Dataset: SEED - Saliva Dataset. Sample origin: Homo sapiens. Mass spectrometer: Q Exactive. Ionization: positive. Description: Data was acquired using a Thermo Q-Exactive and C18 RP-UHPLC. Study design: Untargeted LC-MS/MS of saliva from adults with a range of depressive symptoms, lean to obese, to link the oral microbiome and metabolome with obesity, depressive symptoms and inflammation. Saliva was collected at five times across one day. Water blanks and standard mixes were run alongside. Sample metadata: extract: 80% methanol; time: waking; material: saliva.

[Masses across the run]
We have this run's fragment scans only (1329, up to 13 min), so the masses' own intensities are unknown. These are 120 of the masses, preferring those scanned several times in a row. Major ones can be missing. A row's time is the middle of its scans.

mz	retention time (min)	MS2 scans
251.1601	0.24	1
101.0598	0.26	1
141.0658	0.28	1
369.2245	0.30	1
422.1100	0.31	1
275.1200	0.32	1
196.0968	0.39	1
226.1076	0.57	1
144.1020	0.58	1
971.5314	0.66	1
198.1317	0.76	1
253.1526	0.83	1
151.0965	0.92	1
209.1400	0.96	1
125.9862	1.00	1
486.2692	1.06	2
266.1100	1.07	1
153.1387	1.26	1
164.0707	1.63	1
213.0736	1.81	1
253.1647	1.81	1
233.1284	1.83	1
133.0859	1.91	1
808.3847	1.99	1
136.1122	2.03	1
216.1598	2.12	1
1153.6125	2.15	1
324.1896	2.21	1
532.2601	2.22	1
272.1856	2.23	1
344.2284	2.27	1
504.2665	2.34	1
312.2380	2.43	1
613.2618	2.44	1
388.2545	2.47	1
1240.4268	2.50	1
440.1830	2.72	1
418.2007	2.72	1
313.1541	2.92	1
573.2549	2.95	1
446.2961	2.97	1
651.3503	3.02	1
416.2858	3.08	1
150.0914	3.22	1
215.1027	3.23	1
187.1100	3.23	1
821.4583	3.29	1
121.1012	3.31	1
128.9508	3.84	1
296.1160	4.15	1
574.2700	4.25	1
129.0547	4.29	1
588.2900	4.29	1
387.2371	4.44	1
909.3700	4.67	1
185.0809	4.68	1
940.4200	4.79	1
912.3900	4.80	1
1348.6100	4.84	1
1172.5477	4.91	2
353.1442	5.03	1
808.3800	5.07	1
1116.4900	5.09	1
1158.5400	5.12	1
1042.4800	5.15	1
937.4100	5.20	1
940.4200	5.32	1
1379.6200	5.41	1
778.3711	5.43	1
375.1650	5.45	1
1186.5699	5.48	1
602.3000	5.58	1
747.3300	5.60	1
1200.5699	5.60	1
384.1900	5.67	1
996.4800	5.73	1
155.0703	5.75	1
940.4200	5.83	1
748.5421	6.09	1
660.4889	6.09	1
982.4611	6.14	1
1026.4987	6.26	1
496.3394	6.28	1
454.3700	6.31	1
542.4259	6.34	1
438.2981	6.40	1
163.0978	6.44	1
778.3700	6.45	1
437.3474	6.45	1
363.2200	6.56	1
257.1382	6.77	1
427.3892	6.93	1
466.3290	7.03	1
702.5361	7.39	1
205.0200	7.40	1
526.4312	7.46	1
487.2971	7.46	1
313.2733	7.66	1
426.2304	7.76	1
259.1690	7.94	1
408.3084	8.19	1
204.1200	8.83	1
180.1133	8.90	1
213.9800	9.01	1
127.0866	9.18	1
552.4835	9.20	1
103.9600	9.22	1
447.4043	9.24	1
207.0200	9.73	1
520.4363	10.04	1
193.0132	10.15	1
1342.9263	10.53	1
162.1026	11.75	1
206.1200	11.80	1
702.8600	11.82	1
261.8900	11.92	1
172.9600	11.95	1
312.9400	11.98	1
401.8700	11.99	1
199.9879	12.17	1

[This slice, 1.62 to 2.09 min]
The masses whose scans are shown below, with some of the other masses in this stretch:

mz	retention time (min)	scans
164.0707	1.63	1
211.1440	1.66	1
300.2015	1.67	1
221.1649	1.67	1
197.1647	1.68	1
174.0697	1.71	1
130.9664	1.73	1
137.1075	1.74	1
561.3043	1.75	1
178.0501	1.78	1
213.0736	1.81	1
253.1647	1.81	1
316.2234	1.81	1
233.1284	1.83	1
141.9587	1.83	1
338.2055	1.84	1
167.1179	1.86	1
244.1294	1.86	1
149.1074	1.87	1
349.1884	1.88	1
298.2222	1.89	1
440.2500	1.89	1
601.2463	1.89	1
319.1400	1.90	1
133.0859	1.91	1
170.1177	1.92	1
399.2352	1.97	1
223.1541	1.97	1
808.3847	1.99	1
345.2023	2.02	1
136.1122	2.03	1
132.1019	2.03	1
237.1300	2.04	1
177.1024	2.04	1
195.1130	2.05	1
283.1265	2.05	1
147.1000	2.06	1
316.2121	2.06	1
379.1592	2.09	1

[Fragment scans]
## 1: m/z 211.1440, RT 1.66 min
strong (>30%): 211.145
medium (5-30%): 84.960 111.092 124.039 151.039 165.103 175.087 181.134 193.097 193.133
Composition C11H19N2O2+; not identified further. (p = 0.97).
Annotated peaks:
211.145: C11H19N2O2+ precursor
193.133: C11H17N2O+ (H2O lost)
181.134: C10H17N2O+ (CH2O lost)
165.103: C9H13N2O+ (C2H6O lost)
124.039: C6H6NO2+ (C5H13N lost)
111.092: C6H11N2+

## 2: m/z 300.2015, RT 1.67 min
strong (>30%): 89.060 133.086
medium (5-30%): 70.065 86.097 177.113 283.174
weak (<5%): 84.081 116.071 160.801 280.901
Composition C12H30NO7+; not identified further. (p = 1.00).
Annotated peaks:
283.174: C12H27O7+ (NH3 lost)
133.086: C6H13O3+
89.060: C4H9O2+

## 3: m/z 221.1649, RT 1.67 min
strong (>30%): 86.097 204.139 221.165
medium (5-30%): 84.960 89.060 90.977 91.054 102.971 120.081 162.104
Ion C13H21N2O+, likely [M+H]+ of C13H20N2O; structure open. (p = 0.95). Likely class: Benzene and substituted derivatives.
Annotated peaks:
221.165: C13H21N2O+ precursor
204.139: C13H18NO+ (NH3 lost)
120.081: C8H10N+
91.054: C7H7+
86.097: C5H12N+
Ranked candidates for C13H20N2O [M+H]+:
N-(5-aminopentyl)-2-phenylacetamide, NCCCCCNC(=O)Cc1ccccc1 (in silico), p=0.23
other, p=0.77

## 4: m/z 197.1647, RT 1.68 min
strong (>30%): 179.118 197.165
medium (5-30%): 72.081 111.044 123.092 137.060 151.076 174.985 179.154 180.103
Ion formula probably C11H21N2O+.

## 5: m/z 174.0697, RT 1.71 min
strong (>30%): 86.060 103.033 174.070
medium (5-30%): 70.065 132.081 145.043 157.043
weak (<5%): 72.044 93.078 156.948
Precursor ion composition C6H12N3OS+; no structure assigned.
Annotated peaks:
174.070: C6H12N3OS+ precursor
157.043: C6H9N2OS+ (NH3 lost)
145.043: C5H9N2OS+ (CH3N lost)
103.033: C3H7N2S+ (C3H5NO lost)
86.060: C4H8NO+ (C2H4N2S lost)
72.044: C3H6NO+
70.065: C4H8N+

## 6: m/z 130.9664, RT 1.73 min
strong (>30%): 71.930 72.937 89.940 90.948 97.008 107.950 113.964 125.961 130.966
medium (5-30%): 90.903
Probably not a sample metabolite as such: iron adduct ion, FeC2H5NO2+. (p = 0.97)

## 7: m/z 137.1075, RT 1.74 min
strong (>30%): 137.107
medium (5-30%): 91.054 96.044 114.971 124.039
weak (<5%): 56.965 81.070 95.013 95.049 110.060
Ion formula probably C8H13N2+. The call may need more than this one scan.

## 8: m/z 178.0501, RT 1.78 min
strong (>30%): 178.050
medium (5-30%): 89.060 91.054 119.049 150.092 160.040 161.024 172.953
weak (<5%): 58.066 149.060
Composition C9H8NO3+; not identified further. (p = 1.00).
Annotated peaks:
178.050: C9H8NO3+ precursor
161.024: C9H5O3+ (NH3 lost)
160.040: C9H6NO2+ (H2O lost)
119.049: C8H7O+ (CHNO2 lost)
91.054: C7H7+ (C2HNO3 lost)

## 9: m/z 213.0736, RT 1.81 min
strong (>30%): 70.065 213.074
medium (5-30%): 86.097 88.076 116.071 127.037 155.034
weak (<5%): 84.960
Low-mass fragments fit 155.034 C7H7O4+, 70.065 C4H8N+. Often a marker: 70.065 (proline immonium); isomers are possible.

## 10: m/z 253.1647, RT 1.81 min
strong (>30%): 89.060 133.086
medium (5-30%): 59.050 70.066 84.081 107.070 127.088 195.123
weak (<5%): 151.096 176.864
Ion C11H25O6+, likely [M+H]+ of C11H24O6; structure open. (p = 0.98). Likely class: Organooxygen compounds.
Annotated peaks:
195.123: C8H19O5+ (C3H6O lost)
151.096: C6H15O4+
133.086: C6H13O3+
107.070: C4H11O3+
89.060: C4H9O2+
59.050: C3H7O+
Ranked candidates for C11H24O6 [M+H]+:
CC(CO)OCCOCCOCCOCCO (in silico), p=0.11
other, p=0.89

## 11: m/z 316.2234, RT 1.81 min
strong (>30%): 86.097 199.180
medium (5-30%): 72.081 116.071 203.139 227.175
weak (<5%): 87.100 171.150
Ion C15H30N3O4+, likely [M+H]+ of C15H29N3O4; structure open. (p = 0.99). Likely class: Polypeptides.
Annotated peaks:
227.175: C12H23N2O2+ (C3H7NO2 lost)
203.139: C9H19N2O3+
199.180: C11H23N2O+
116.071: C5H10NO2+
86.097: C5H12N+
72.081: C4H10N+
Ranked candidates for C15H29N3O4 [M+H]+:
Ile-Ile-Ala, CCC(C)C(N)C(=O)NC(C(=O)NC(C)C(=O)O)C(C)CC, p=0.09
Leu-Leu-Ala, CC(C)CC(N)C(=O)NC(CC(C)C)C(=O)NC(C)C(=O)O, p=0.06
Ile-Leu-Ala, CCC(C)C(N)C(=O)NC(CC(C)C)C(=O)NC(C)C(=O)O, p=0.06
Leu-Ile-Ala, CCC(C)C(NC(=O)C(N)CC(C)C)C(=O)NC(C)C(=O)O, p=0.05
other, p=0.74

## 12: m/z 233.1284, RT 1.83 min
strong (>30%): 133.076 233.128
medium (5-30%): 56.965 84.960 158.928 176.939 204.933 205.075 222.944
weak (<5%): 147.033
Ion formula probably C13H17N2O2+. The call may need more than this one scan.

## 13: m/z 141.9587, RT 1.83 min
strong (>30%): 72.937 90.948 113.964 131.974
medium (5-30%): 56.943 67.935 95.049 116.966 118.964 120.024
Likely inorganic or metal-containing ion. (p = 0.80)

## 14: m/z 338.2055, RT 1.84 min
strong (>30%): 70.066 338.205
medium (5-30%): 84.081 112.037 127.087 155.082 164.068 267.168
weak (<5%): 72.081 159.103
Comes out with scan 11, and together they fit one molecule, C15H29N3O4, as [M+H]+ there and [M+Na]+ here. That would make the ion C15H29N3NaO4+.
Annotated peaks:
338.205: C15H29N3NaO4+ precursor
267.168: C12H24N2NaO3+ (C3H5NO lost)
164.068: C7H11NNaO2+
155.082: C7H11N2O2+
127.087: C6H11N2O+
112.037: C3H7NNaO2+
84.081: C5H10N+
72.081: C4H10N+
70.066: C4H8N+

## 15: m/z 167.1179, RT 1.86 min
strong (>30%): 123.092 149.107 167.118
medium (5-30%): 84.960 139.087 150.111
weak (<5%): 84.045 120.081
Ion C9H15N2O+, likely [M+H]+ of C9H14N2O; structure open. (p = 0.85).
Annotated peaks:
167.118: C9H15N2O+ precursor
149.107: C9H13N2+ (H2O lost)
139.087: C7H11N2O+ (C2H4 lost)
123.092: C7H11N2+ (C2H4O lost)

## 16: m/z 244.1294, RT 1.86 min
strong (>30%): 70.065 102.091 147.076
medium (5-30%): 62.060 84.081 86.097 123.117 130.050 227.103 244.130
[M+H]+ of C10H17N3O4; probably Pro-Gln, NC(=O)CCC(NC(=O)C1CCCN1)C(=O)O or a near isomer. (p = 0.83). Likely class: Carboxylic acids and derivatives.
Annotated peaks:
244.130: C10H18N3O4+ precursor
227.103: C10H15N2O4+ (NH3 lost)
147.076: C5H11N2O3+ (C5H7NO lost)
130.050: C5H8NO3+
123.117: C9H15+
102.091: C5H12NO+
86.097: C5H12N+
84.081: C5H10N+
70.065: C4H8N+
62.060: C2H8NO+

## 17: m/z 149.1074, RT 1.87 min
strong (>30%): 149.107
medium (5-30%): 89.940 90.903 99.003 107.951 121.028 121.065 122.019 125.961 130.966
Composition C9H13N2+; not identified further. Another ion of the same compound would help confirm this.

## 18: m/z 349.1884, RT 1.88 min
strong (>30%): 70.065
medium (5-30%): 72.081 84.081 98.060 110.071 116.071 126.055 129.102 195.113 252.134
Low-mass fragments fit 129.102 C6H13N2O+, 126.055 C6H8NO2+, 116.071 C5H10NO2+, 110.071 C5H8N3+, 98.060 C5H8NO+, 84.081 C5H10N+, 72.081 C4H10N+, 70.065 C4H8N+. Often a marker: 70.065 (proline immonium); isomers are possible.

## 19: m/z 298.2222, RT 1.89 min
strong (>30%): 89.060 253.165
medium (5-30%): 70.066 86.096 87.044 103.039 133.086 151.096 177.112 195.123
Ion formula probably C13H32NO6+. (p = 0.61).
Annotated peaks:
253.165: C11H25O6+ (C2H7N lost)
195.123: C8H19O5+
151.096: C6H15O4+
133.086: C6H13O3+
103.039: C4H7O3+
89.060: C4H9O2+
87.044: C4H7O2+

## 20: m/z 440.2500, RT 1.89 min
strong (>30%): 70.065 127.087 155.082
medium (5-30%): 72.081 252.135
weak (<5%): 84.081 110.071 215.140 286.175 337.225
Ion C20H34N5O6+, likely [M+H]+ of C20H33N5O6; structure open. (p = 0.98).
Annotated peaks:
252.135: C12H18N3O3+
215.140: C10H19N2O3+
155.082: C7H11N2O2+
127.087: C6H11N2O+
110.071: C5H8N3+
72.081: C4H10N+
70.065: C4H8N+
Ranked candidates for C20H33N5O6 [M+H]+:
CCC(C)C(NC(=O)C1CCCN1C(=O)C1CCCN1C(=O)CN)C(=O)NCC(=O)O (in silico), p=0.08
CC(C)CC(NC(=O)C1CCCN1C(=O)C1CCCN1C(=O)CN)C(=O)NCC(=O)O (in silico), p=0.04
other, p=0.88

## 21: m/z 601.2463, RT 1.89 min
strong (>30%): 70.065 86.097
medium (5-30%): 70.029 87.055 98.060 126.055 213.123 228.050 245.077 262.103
Ion C24H37N6O12+, likely [M+H]+ of C24H36N6O12; structure open. A better scan would help confirm this. (p = 0.73).
Annotated peaks:
262.103: C9H16N3O6+
245.077: C9H13N2O6+
228.050: C9H10NO6+
213.123: C10H17N2O3+
126.055: C6H8NO2+
98.060: C5H8NO+
87.055: C3H7N2O+
86.097: C5H12N+
70.065: C4H8N+
70.029: C3H4NO+

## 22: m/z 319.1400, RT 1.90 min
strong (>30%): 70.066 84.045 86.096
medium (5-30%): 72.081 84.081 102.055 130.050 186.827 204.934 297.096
Formula candidates: C15H19N4O4+, score 0.82. If right, neutral C15H18N4O4, [M+H]+. If C15H19N4O4+: fragment formulas: 130.050 C5H8NO3+, 102.055 C4H8NO2+, 86.096 C5H12N+, 84.081 C5H10N+, 84.045 C4H6NO+, 72.081 C4H10N+, 70.066 C4H8N+.

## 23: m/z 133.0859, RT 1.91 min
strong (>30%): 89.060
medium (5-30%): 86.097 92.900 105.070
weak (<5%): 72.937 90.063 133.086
Low-mass fragments fit 89.060 C4H9O2+. Often a marker: 89.060 (polyethylene glycol unit); isomers are possible.

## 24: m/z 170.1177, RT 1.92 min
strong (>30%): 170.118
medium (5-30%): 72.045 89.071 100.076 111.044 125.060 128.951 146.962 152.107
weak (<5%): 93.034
Composition C9H16NO2+; not identified further. (p = 0.97).
Annotated peaks:
170.118: C9H16NO2+ precursor
152.107: C9H14NO+ (H2O lost)
125.060: C7H9O2+ (C2H7N lost)
111.044: C6H7O2+ (C3H9N lost)
100.076: C5H10NO+ (C4H6O lost)
93.034: C6H5O+
72.045: C3H6NO+ (C6H10O lost)

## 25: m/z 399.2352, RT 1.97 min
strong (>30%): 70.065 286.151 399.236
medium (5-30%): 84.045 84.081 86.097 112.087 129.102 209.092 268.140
Probably not a sample metabolite as such: magnesium adduct ion, MgC18H35N2O6+. (p = 0.51)

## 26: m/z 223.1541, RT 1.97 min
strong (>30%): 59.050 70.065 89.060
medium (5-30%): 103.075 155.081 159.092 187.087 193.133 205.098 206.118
Low-mass fragments fit 103.075 C5H11O2+, 89.060 C4H9O2+, 70.065 C4H8N+, 59.050 C3H7O+. Often a marker: 89.060 (polyethylene glycol unit), 70.065 (proline immonium); isomers are possible.

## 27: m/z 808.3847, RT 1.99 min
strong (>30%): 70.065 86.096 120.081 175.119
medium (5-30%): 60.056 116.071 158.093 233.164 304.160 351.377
Low-mass fragments fit 158.093 C6H12N3O2+, 120.081 C8H10N+, 116.071 C5H10NO2+, 86.096 C5H12N+, 70.065 C4H8N+. Often a marker: 120.081 (phenylalanine immonium), 86.096 (leucine or isoleucine immonium), 70.065 (proline immonium); isomers are possible.

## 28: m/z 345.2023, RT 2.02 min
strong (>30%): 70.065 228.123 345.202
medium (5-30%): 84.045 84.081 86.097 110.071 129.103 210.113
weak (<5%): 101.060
Low-mass fragments fit 129.103 C6H13N2O+, 110.071 C5H8N3+, 101.060 C5H9O2+, 86.097 C5H12N+, 84.081 C5H10N+, 84.045 C4H6NO+, 70.065 C4H8N+. Often a marker: 110.071 (histidine immonium), 86.097 (leucine or isoleucine immonium), 84.081 (lysine or pipecolate immonium); isomers are possible.

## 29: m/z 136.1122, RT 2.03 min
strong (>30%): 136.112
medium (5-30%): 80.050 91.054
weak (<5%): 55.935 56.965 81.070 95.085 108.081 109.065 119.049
Composition C9H14N+; not identified further. (p = 0.99).
Annotated peaks:
136.112: C9H14N+ precursor
108.081: C7H10N+ (C2H4 lost)
95.085: C7H11+ (C2H3N lost)
91.054: C7H7+ (C2H7N lost)
81.070: C6H9+ (C3H5N lost)
80.050: C5H6N+ (C4H8 lost)

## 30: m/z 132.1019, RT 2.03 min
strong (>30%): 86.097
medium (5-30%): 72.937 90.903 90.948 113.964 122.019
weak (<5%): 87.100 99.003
Ion C6H14NO2+, likely [M+H]+ of C6H13NO2; structure open. (p = 0.98).
Annotated peaks:
86.097: C5H12N+ (CH2O2 lost)
Ranked candidates for C6H13NO2 [M+H]+:
Leucine, CC(C)CC(N)C(=O)O, p=0.14
Isoleucine, CCC(C)C(N)C(=O)O, p=0.12
Norleucine, CCCCC(N)C(=O)O, p=0.05
other, p=0.69

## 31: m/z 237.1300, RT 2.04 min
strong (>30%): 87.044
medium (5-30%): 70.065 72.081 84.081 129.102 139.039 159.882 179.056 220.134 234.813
Low-mass fragments fit 129.102 C6H13N2O+.

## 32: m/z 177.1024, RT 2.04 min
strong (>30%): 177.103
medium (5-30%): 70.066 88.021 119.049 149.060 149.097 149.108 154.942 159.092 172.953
Ion C10H13N2O+, likely [M+H]+ of C10H12N2O; structure open. (p = 0.92).
Annotated peaks:
177.103: C10H13N2O+ precursor
159.092: C10H11N2+ (H2O lost)
149.108: C9H13N2+ (CO lost)
119.049: C8H7O+ (C2H6N2 lost)
70.066: C4H8N+

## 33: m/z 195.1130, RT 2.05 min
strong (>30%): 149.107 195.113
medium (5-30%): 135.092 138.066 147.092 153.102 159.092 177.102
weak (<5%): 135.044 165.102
Ion C10H15N2O2+, likely [M+H]+ of C10H14N2O2; structure open. (p = 0.76).
Annotated peaks:
195.113: C10H15N2O2+ precursor
177.102: C10H13N2O+ (H2O lost)
165.102: C9H13N2O+ (CH2O lost)
159.092: C10H11N2+ (2 H2O lost)
153.102: C8H13N2O+ (C2H2O lost)
149.107: C9H13N2+ (CH2O2 lost)
147.092: C9H11N2+ (CH4O2 lost)
135.092: C8H11N2+ (C2H4O2 lost)
135.044: C8H7O2+ (C2H8N2 lost)

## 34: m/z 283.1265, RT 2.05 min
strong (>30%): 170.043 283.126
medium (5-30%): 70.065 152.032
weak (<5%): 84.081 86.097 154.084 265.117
Ion C11H20N2NaO5+, likely [M+Na]+ of C11H20N2O5; structure open. (p = 0.99).
Annotated peaks:
283.126: C11H20N2NaO5+ precursor
265.117: C11H18N2NaO4+ (H2O lost)
170.043: C5H9NNaO4+
152.032: C5H7NNaO3+
86.097: C5H12N+
84.081: C5H10N+
70.065: C4H8N+
Ranked candidates for C11H20N2O5 [M+Na]+:
Isoleucylglutamate, CCC(C)C(N)C(=O)NC(CCC(=O)O)C(=O)O, p=0.07
Leu-Glu, CC(C)CC(N)C(=O)NC(CCC(=O)O)C(=O)O, p=0.04
other, p=0.89

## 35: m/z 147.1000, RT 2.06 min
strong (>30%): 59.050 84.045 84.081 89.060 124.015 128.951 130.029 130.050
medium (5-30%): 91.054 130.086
Low-mass fragments fit 89.060 C4H9O2+, 84.081 C5H10N+. Often a marker: 89.060 (polyethylene glycol unit), 84.081 (lysine or pipecolate immonium); isomers are possible.

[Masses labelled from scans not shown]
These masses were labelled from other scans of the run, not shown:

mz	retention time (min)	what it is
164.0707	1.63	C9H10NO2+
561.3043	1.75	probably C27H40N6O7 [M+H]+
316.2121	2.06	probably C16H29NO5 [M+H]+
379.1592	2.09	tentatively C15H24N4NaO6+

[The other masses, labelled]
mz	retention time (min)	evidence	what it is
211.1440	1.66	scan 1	C11H19N2O2+
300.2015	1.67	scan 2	C12H30NO7+
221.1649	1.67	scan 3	probably C13H20N2O [M+H]+
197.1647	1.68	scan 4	tentatively C11H21N2O+
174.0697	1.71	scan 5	C6H12N3OS+
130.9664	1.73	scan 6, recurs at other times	probably an iron adduct ion (perhaps background, or a peak's tail)
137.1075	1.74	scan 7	tentatively C8H13N2+
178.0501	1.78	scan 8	C9H8NO3+
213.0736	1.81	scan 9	no label
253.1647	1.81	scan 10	probably C11H24O6 [M+H]+
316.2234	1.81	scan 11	probably C15H29N3O4 [M+H]+
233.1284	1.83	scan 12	tentatively C13H17N2O2+
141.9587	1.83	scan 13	probably an inorganic or metal-containing ion
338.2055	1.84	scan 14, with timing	probably [M+Na]+ of the molecule that gives 316.2234 (C15H29N3O4)
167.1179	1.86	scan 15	probably C9H14N2O [M+H]+
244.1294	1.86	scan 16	likely Pro-Gln or an isomer, C10H17N3O4 [M+H]+
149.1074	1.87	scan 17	probably C9H13N2+
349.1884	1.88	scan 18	no label
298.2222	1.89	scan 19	tentatively C13H32NO6+
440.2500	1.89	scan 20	probably C20H33N5O6 [M+H]+
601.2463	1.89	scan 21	probably C24H36N6O12 [M+H]+
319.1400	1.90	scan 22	no label
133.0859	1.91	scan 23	no label
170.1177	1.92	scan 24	C9H16NO2+
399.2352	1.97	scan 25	probably a magnesium adduct ion
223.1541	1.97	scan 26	no label
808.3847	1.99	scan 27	no label
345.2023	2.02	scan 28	no label
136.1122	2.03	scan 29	C9H14N+
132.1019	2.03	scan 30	probably C6H13NO2 [M+H]+
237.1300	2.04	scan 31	no label
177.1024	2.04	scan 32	probably C10H12N2O [M+H]+
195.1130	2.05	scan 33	probably C10H14N2O2 [M+H]+
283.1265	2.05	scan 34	probably C11H20N2O5 [M+Na]+
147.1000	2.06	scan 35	no label

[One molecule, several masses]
- At 1.81 min, 2 masses probably come from one molecule, C15H29N3O4: 316.2234 [M+H]+ and 338.2055 [M+Na]+.